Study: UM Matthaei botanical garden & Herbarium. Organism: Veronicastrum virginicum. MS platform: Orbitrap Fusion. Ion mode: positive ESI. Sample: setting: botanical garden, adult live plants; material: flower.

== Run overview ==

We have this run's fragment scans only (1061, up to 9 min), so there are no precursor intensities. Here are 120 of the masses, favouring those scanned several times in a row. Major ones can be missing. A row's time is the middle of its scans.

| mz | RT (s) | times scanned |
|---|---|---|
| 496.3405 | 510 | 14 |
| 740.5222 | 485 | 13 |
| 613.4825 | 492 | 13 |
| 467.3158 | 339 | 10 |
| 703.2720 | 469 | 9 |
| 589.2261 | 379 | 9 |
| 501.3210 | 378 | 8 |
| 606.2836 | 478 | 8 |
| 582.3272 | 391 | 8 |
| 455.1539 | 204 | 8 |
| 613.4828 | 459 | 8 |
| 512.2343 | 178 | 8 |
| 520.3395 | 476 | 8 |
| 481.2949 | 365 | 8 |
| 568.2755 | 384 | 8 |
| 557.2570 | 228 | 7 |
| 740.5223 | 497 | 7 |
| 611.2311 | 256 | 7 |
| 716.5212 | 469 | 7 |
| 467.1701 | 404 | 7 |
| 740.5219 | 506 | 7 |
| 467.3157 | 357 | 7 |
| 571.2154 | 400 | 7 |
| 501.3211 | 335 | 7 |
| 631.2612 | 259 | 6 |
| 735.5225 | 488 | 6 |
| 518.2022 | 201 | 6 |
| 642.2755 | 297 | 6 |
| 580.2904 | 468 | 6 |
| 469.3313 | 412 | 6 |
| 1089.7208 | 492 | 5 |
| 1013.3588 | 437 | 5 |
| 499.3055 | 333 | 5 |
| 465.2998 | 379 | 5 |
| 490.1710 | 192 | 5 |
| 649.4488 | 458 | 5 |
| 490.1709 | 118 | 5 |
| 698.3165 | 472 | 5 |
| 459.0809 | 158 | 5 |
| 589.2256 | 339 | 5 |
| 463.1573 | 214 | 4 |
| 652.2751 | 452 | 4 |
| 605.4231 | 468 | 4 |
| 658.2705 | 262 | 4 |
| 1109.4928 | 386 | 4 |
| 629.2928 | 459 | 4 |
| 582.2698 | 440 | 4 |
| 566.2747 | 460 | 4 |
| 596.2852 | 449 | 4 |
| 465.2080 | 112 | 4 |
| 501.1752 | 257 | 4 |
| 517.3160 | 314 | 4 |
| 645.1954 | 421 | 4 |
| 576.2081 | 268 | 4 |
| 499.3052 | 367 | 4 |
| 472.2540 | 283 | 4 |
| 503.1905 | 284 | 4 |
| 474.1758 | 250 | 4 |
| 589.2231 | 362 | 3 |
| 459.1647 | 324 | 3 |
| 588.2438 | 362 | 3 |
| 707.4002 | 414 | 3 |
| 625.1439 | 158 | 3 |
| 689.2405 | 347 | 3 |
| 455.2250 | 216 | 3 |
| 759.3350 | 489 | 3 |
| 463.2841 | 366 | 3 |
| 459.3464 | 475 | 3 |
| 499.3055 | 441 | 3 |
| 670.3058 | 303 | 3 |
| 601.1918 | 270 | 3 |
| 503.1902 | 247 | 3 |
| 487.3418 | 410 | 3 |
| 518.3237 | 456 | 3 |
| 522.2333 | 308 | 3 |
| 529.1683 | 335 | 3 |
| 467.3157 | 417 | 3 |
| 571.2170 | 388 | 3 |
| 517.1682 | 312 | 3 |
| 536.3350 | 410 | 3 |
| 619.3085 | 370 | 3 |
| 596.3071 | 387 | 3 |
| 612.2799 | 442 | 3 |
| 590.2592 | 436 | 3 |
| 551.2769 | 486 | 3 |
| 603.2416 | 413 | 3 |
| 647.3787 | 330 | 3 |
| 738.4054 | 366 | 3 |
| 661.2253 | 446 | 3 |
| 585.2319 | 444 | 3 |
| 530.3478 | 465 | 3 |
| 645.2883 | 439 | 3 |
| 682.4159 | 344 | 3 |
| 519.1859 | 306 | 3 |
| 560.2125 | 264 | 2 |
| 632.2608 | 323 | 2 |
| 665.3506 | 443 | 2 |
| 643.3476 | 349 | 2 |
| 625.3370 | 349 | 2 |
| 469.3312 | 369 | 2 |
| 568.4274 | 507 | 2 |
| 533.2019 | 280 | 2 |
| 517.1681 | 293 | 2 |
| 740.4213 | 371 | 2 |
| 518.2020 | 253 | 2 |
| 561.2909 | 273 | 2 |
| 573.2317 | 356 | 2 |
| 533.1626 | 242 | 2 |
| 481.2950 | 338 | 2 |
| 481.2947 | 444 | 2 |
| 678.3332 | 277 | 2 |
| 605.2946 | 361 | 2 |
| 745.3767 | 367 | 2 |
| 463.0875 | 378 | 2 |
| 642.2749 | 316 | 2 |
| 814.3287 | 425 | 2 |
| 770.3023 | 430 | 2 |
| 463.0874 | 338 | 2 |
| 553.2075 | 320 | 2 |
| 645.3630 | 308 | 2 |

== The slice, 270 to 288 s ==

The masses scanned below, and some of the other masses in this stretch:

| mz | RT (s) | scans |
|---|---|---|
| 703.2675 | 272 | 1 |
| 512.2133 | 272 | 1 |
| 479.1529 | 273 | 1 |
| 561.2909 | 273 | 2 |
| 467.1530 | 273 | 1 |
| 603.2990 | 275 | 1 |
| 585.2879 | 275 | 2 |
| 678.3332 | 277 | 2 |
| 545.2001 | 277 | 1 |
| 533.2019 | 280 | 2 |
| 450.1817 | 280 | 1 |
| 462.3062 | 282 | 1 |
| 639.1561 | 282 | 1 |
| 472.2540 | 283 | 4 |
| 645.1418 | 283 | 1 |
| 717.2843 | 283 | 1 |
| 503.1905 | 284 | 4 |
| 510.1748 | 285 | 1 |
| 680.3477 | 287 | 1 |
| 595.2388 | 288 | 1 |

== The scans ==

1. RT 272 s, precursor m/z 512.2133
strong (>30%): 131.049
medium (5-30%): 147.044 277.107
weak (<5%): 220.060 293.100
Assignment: Tentative composition C24H34NO11+.
Assigned peaks: 277.107: C15H17O5+; 147.044: C9H7O2+
Candidates for C24H30O11 [M+NH4]+, with the chance of each: 0.26 CC1(O)CC(O)C2(O)C=COC(OC3OC(COC(=O)C=Cc4ccccc4)C(O)C(O)C3O)C12; 0.74 something else

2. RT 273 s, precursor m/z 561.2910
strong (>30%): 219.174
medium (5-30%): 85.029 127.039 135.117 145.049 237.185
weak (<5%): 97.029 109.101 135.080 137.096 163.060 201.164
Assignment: Ion formula C27H45O12+; adduct and structure open. Class: Prenol lipids.
Assigned peaks: 237.185: C15H25O2+; 219.174: C15H23O+; 163.060: C6H11O5+; 145.049: C6H9O4+; 137.096: C9H13O+; 135.117: C10H15+; 127.039: C6H7O3+; 85.029: C4H5O2+

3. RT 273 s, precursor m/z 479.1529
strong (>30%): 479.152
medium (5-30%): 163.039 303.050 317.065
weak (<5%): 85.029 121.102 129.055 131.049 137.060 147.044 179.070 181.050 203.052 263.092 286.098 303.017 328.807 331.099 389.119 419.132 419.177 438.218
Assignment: Precursor loses C2H4O2 to 419.132. Low-mass fragments fit 129.055 C6H9O3+, 85.029 C4H5O2+. Formula: undetermined. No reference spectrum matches.

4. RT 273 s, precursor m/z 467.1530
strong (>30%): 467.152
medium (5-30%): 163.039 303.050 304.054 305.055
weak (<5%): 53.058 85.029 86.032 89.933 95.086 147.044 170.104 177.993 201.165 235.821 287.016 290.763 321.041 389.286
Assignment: Low-mass fragments fit 95.086 C7H11+, 85.029 C4H5O2+. Formula: undetermined. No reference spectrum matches.

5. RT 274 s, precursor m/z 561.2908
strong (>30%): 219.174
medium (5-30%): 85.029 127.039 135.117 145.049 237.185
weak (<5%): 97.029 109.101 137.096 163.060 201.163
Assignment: Ion formula C27H45O12+; adduct and structure open. Class: Prenol lipids.
Assigned peaks: 237.185: C15H25O2+; 219.174: C15H23O+; 163.060: C6H11O5+; 145.049: C6H9O4+; 135.117: C10H15+; 127.039: C6H7O3+; 109.101: C8H13+; 85.029: C4H5O2+

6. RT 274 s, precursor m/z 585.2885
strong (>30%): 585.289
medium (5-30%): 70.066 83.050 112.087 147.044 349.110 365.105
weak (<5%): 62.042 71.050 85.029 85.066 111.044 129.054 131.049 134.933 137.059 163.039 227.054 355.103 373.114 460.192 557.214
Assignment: Low-mass fragments fit 111.044 C6H7O2+, 85.029 C4H5O2+, 83.050 C5H7O+, 71.050 C4H7O+, 70.066 C4H8N+. Formula: undetermined. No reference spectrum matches.

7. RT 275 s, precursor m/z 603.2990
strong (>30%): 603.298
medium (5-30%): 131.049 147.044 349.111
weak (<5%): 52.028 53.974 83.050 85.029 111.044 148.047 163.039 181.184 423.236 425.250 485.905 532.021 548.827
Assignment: Likely formula C27H48O13 ([M+Na]+, ion C27H48NaO13+). This scan alone may not settle the call.
Assigned peaks: 603.298: C27H48NaO13+ precursor; 425.250: C21H38NaO7+; 423.236: C21H36NaO7+; 349.111: C12H22NaO10+; 163.039: C9H7O3+; 147.044: C9H7O2+; 111.044: C6H7O2+; 85.029: C4H5O2+; 83.050: C5H7O+
Candidates for C27H48O13 [M+Na]+, with the chance of each: 0.11 C=CC(C)(CCC=C(C)CCC(OC1OC(CO)C(O)C(O)C1O)C(C)(C)O)OC1OC(CO)C(O)C(O)C1O (in silico); 0.04 C=CC(C)(CCC=C(C)CCC(O)C(C)(C)OC1OC(CO)C(O)C(O)C1O)OC1OC(CO)C(O)C(O)C1O (in silico); 0.85 something else

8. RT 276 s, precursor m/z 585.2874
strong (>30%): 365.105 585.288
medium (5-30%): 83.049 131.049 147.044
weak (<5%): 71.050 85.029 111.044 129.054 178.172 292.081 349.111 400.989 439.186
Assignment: Likely formula C27H46O12 ([M+Na]+, ion C27H46NaO12+).
Assigned peaks: 585.288: C27H46NaO12+ precursor; 365.105: C12H22NaO11+; 349.111: C12H22NaO10+; 147.044: C9H7O2+; 129.054: C6H9O3+; 111.044: C6H7O2+; 83.049: C5H7O+; 71.050: C4H7O+

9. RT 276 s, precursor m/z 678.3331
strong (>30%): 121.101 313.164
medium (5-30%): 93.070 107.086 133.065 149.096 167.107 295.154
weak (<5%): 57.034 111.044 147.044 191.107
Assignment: Likely formula C31H48O15 ([M+NH4]+, ion C31H52NO15+). Class: Prenol lipids.
Assigned peaks: 313.164: C16H25O6+; 295.154: C16H23O5+; 167.107: C10H15O2+; 149.096: C10H13O+; 133.065: C9H9O+; 121.101: C9H13+; 107.086: C8H11+; 93.070: C7H9+

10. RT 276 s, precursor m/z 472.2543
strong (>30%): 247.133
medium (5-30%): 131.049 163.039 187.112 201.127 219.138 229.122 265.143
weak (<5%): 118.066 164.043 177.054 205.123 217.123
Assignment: Likely formula C23H34O9 ([M+NH4]+, ion C23H38NO9+). Class: Prenol lipids.
Assigned peaks: 265.143: C15H21O4+; 247.133: C15H19O3+; 229.122: C15H17O2+; 219.138: C14H19O2+; 205.123: C13H17O2+; 201.127: C14H17O+; 187.112: C13H15O+; 163.039: C9H7O3+

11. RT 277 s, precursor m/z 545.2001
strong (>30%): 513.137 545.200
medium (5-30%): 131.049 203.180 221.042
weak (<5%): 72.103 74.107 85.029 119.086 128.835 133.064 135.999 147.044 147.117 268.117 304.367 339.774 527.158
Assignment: Ion formula C26H34NaO11+; adduct and structure open. This scan alone may not settle the call.

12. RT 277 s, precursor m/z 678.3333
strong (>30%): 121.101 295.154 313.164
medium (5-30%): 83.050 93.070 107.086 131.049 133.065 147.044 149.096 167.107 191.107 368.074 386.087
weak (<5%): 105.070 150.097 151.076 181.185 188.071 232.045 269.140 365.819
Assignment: Likely formula C31H48O15 ([M+NH4]+, ion C31H52NO15+). Class: Prenol lipids.
Assigned peaks: 295.154: C16H23O5+; 191.107: C12H15O2+; 188.071: C11H10NO2+; 167.107: C10H15O2+; 151.076: C9H11O2+; 149.096: C10H13O+; 147.044: C9H7O2+; 133.065: C9H9O+; 121.101: C9H13+; 107.086: C8H11+; 93.070: C7H9+; 83.050: C5H7O+

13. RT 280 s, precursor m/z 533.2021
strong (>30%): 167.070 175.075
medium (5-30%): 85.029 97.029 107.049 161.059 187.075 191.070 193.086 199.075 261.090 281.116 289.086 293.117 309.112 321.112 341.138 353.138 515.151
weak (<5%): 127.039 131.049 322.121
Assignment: Tentatively COc1cc(C2Oc3c(OC)cc(C=CCO)cc3C2COC2OC(CO)C(O)C(O)C2O)cc(OC)c1O or a related isomer (C27H34O12, [M+H-H2O]+). Class: 2-arylbenzofuran flavonoids.
Assigned peaks: 353.138: C21H21O5+; 341.138: C20H21O5+; 321.112: C20H17O4+; 309.112: C19H17O4+; 293.117: C19H17O3+; 289.086: C19H13O3+; 199.075: C13H11O2+; 193.086: C11H13O3+; 191.070: C11H11O3+; 187.075: C12H11O2+; 175.075: C11H11O2+; 167.070: C9H11O3+; 161.059: C10H9O2+; 127.039: C6H7O3+; 107.049: C7H7O+; 97.029: C5H5O2+; 85.029: C4H5O2+

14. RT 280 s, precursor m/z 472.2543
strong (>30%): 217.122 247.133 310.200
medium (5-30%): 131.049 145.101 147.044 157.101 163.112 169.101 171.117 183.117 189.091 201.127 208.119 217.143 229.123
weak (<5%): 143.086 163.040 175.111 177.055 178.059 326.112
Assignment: Tentative composition C23H38NO9+. Class: Prenol lipids. This scan alone may not settle the call.
Assigned peaks: 310.200: C17H28NO4+; 247.133: C15H19O3+; 229.123: C15H17O2+; 217.143: C11H21O4+; 217.122: C14H17O2+; 208.119: C8H18NO5+; 201.127: C14H17O+; 189.091: C12H13O2+; 183.117: C14H15+; 177.055: C10H9O3+; 175.111: C12H15O+; 171.117: C13H15+; 169.101: C13H13+; 163.112: C11H15O+; 157.101: C12H13+; 147.044: C9H7O2+; 145.101: C11H13+; 143.086: C11H11+

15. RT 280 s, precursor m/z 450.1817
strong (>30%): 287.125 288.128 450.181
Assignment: Tentative composition C21H30NaO9+. What was isolated is the M+1 isotope of that ion.

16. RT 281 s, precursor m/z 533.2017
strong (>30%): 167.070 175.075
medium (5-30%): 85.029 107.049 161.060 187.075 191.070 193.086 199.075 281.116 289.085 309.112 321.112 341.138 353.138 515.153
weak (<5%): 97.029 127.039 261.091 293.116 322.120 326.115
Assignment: Tentatively COc1cc(C2Oc3c(OC)cc(C=CCO)cc3C2COC2OC(CO)C(O)C(O)C2O)cc(OC)c1O or a related isomer (C27H34O12, [M+H-H2O]+). Class: 2-arylbenzofuran flavonoids.
Assigned peaks: 353.138: C21H21O5+; 341.138: C20H21O5+; 321.112: C20H17O4+; 309.112: C19H17O4+; 261.091: C18H13O2+; 199.075: C13H11O2+; 193.086: C11H13O3+; 191.070: C11H11O3+; 187.075: C12H11O2+; 175.075: C11H11O2+; 167.070: C9H11O3+; 161.060: C10H9O2+; 127.039: C6H7O3+; 107.049: C7H7O+; 85.029: C4H5O2+

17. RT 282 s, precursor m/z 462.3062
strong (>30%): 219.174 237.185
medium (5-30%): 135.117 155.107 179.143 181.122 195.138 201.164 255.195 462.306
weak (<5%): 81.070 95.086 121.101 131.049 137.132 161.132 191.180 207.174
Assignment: Likely formula C23H40O8 ([M+NH4]+, ion C23H44NO8+). This scan alone may not settle the call.
Assigned peaks: 462.306: C23H44NO8+ precursor; 255.195: C15H27O3+; 237.185: C15H25O2+; 219.174: C15H23O+; 207.174: C14H23O+; 201.164: C15H21+; 195.138: C12H19O2+; 191.180: C14H23+; 181.122: C11H17O2+; 179.143: C12H19O+; 155.107: C9H15O2+; 137.132: C10H17+; 135.117: C10H15+

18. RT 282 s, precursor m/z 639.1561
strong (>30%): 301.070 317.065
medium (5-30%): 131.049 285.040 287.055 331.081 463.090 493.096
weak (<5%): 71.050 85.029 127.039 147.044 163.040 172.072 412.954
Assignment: Likely formula C28H30O17 ([M+H]+, ion C28H31O17+).
Assigned peaks: 463.090: C21H19O12+; 331.081: C17H15O7+; 317.065: C16H13O7+; 301.070: C16H13O6+; 287.055: C15H11O6+; 285.040: C15H9O6+; 163.040: C9H7O3+; 85.029: C4H5O2+

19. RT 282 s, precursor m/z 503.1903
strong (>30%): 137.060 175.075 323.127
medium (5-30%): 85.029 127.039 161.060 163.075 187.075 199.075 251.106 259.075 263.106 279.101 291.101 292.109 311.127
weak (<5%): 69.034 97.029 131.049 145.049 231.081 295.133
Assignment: Ion formula C26H31O10+; adduct and structure open.
Assigned peaks: 323.127: C20H19O4+; 311.127: C19H19O4+; 291.101: C19H15O3+; 279.101: C18H15O3+; 263.106: C18H15O2+; 259.075: C18H11O2+; 251.106: C17H15O2+; 199.075: C13H11O2+; 187.075: C12H11O2+; 175.075: C11H11O2+; 163.075: C10H11O2+; 161.060: C10H9O2+; 137.060: C8H9O2+; 127.039: C6H7O3+; 97.029: C5H5O2+; 85.029: C4H5O2+

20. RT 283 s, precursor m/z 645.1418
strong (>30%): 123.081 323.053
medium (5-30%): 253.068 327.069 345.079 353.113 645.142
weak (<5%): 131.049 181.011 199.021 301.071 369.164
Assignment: Tentatively COc1c(OC2OC(C(=O)O)C(O)C(O)C2OC2OC(C)C(O)C(O)C2O)cc2oc(-c3ccc(O)cc3)cc(=O)c2c1O or a related isomer (C28H30O16, [M+Na]+). Class: Flavonoids.
Assigned peaks: 645.142: C28H30NaO16+ precursor; 345.079: C12H18NaO10+; 327.069: C12H16NaO9+; 323.053: C16H12NaO6+; 301.071: C16H13O6+; 253.068: C10H14NaO6+; 123.081: C8H11O+
Candidates for C28H30O16 [M+Na]+, with the chance of each: 0.20 COc1c(OC2OC(C(=O)O)C(O)C(O)C2OC2OC(C)C(O)C(O)C2O)cc2oc(-c3ccc(O)cc3)cc(=O)c2c1O; 0.80 something else

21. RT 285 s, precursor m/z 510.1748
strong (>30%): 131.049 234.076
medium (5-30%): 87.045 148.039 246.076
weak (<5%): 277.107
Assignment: Formula candidates: C27H28NO9+ 0.58; C20H33NO12P+ 0.30. If C27H28NO9+: assigned ions: 246.076 C13H12NO4+, 234.076 C12H12NO4+, 148.039 C8H6NO2+, 87.045 C4H7O2+. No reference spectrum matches.

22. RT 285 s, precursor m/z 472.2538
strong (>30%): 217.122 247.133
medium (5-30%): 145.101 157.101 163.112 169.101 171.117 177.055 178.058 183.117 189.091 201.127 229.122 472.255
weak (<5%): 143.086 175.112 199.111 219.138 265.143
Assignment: Likely formula C23H34O9 ([M+NH4]+, ion C23H38NO9+). This scan alone may not settle the call.
Assigned peaks: 472.255: C23H38NO9+ precursor; 247.133: C15H19O3+; 229.122: C15H17O2+; 219.138: C14H19O2+; 217.122: C14H17O2+; 201.127: C14H17O+; 189.091: C12H13O2+; 183.117: C14H15+; 177.055: C10H9O3+; 171.117: C13H15+; 169.101: C13H13+; 163.112: C11H15O+; 157.101: C12H13+; 145.101: C11H13+; 143.086: C11H11+

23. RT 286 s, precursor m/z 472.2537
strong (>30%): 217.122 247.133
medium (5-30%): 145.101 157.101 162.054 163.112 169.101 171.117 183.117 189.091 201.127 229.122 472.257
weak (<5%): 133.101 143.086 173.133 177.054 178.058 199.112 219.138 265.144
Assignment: Tentative composition C23H38NO9+. This scan alone may not settle the call.
Assigned peaks: 472.257: C23H38NO9+ precursor; 265.144: C15H21O4+; 247.133: C15H19O3+; 229.122: C15H17O2+; 217.122: C14H17O2+; 201.127: C14H17O+; 189.091: C12H13O2+; 183.117: C14H15+; 171.117: C13H15+; 169.101: C13H13+; 163.112: C11H15O+; 162.054: C9H8NO2+; 157.101: C12H13+; 145.101: C11H13+; 143.086: C11H11+

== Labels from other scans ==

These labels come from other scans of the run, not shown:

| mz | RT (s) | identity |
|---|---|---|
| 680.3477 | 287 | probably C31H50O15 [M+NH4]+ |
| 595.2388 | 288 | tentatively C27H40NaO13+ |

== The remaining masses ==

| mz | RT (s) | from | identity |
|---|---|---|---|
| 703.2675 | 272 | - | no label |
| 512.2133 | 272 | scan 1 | tentatively C24H34NO11+ |
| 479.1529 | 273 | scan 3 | no label |
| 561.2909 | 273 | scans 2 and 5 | C27H45O12+ |
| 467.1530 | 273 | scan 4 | no label |
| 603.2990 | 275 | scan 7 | probably C27H48O13 [M+Na]+ |
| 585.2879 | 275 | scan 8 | probably C27H46O12 [M+Na]+ |
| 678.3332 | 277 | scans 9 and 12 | probably C31H48O15 [M+NH4]+ |
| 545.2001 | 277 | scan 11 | probably C26H34NaO11+ |
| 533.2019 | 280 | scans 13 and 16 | tentatively COc1cc(C2Oc3c(OC)cc(C=CCO)cc3C2COC2OC(CO)C(O)C(O)C2O)cc(OC)c1O or an isomer, C27H34O12 [M+H-H2O]+ |
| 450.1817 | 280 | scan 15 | perhaps an isotope peak of C21H30NaO9+ |
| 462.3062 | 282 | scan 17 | probably C23H40O8 [M+NH4]+ |
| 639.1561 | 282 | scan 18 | probably C28H30O17 [M+H]+ |
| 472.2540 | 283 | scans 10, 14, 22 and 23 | probably C23H34O9 [M+NH4]+ |
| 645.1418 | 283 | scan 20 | tentatively COc1c(OC2OC(C(=O)O)C(O)C(O)C2OC2OC(C)C(O)C(O)C2O)cc2oc(-c3ccc(O)cc3)cc(=O)c2c1O or an isomer, C28H30O16 [M+Na]+ |
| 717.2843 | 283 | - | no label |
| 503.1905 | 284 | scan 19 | C26H31O10+ |
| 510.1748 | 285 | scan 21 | no label |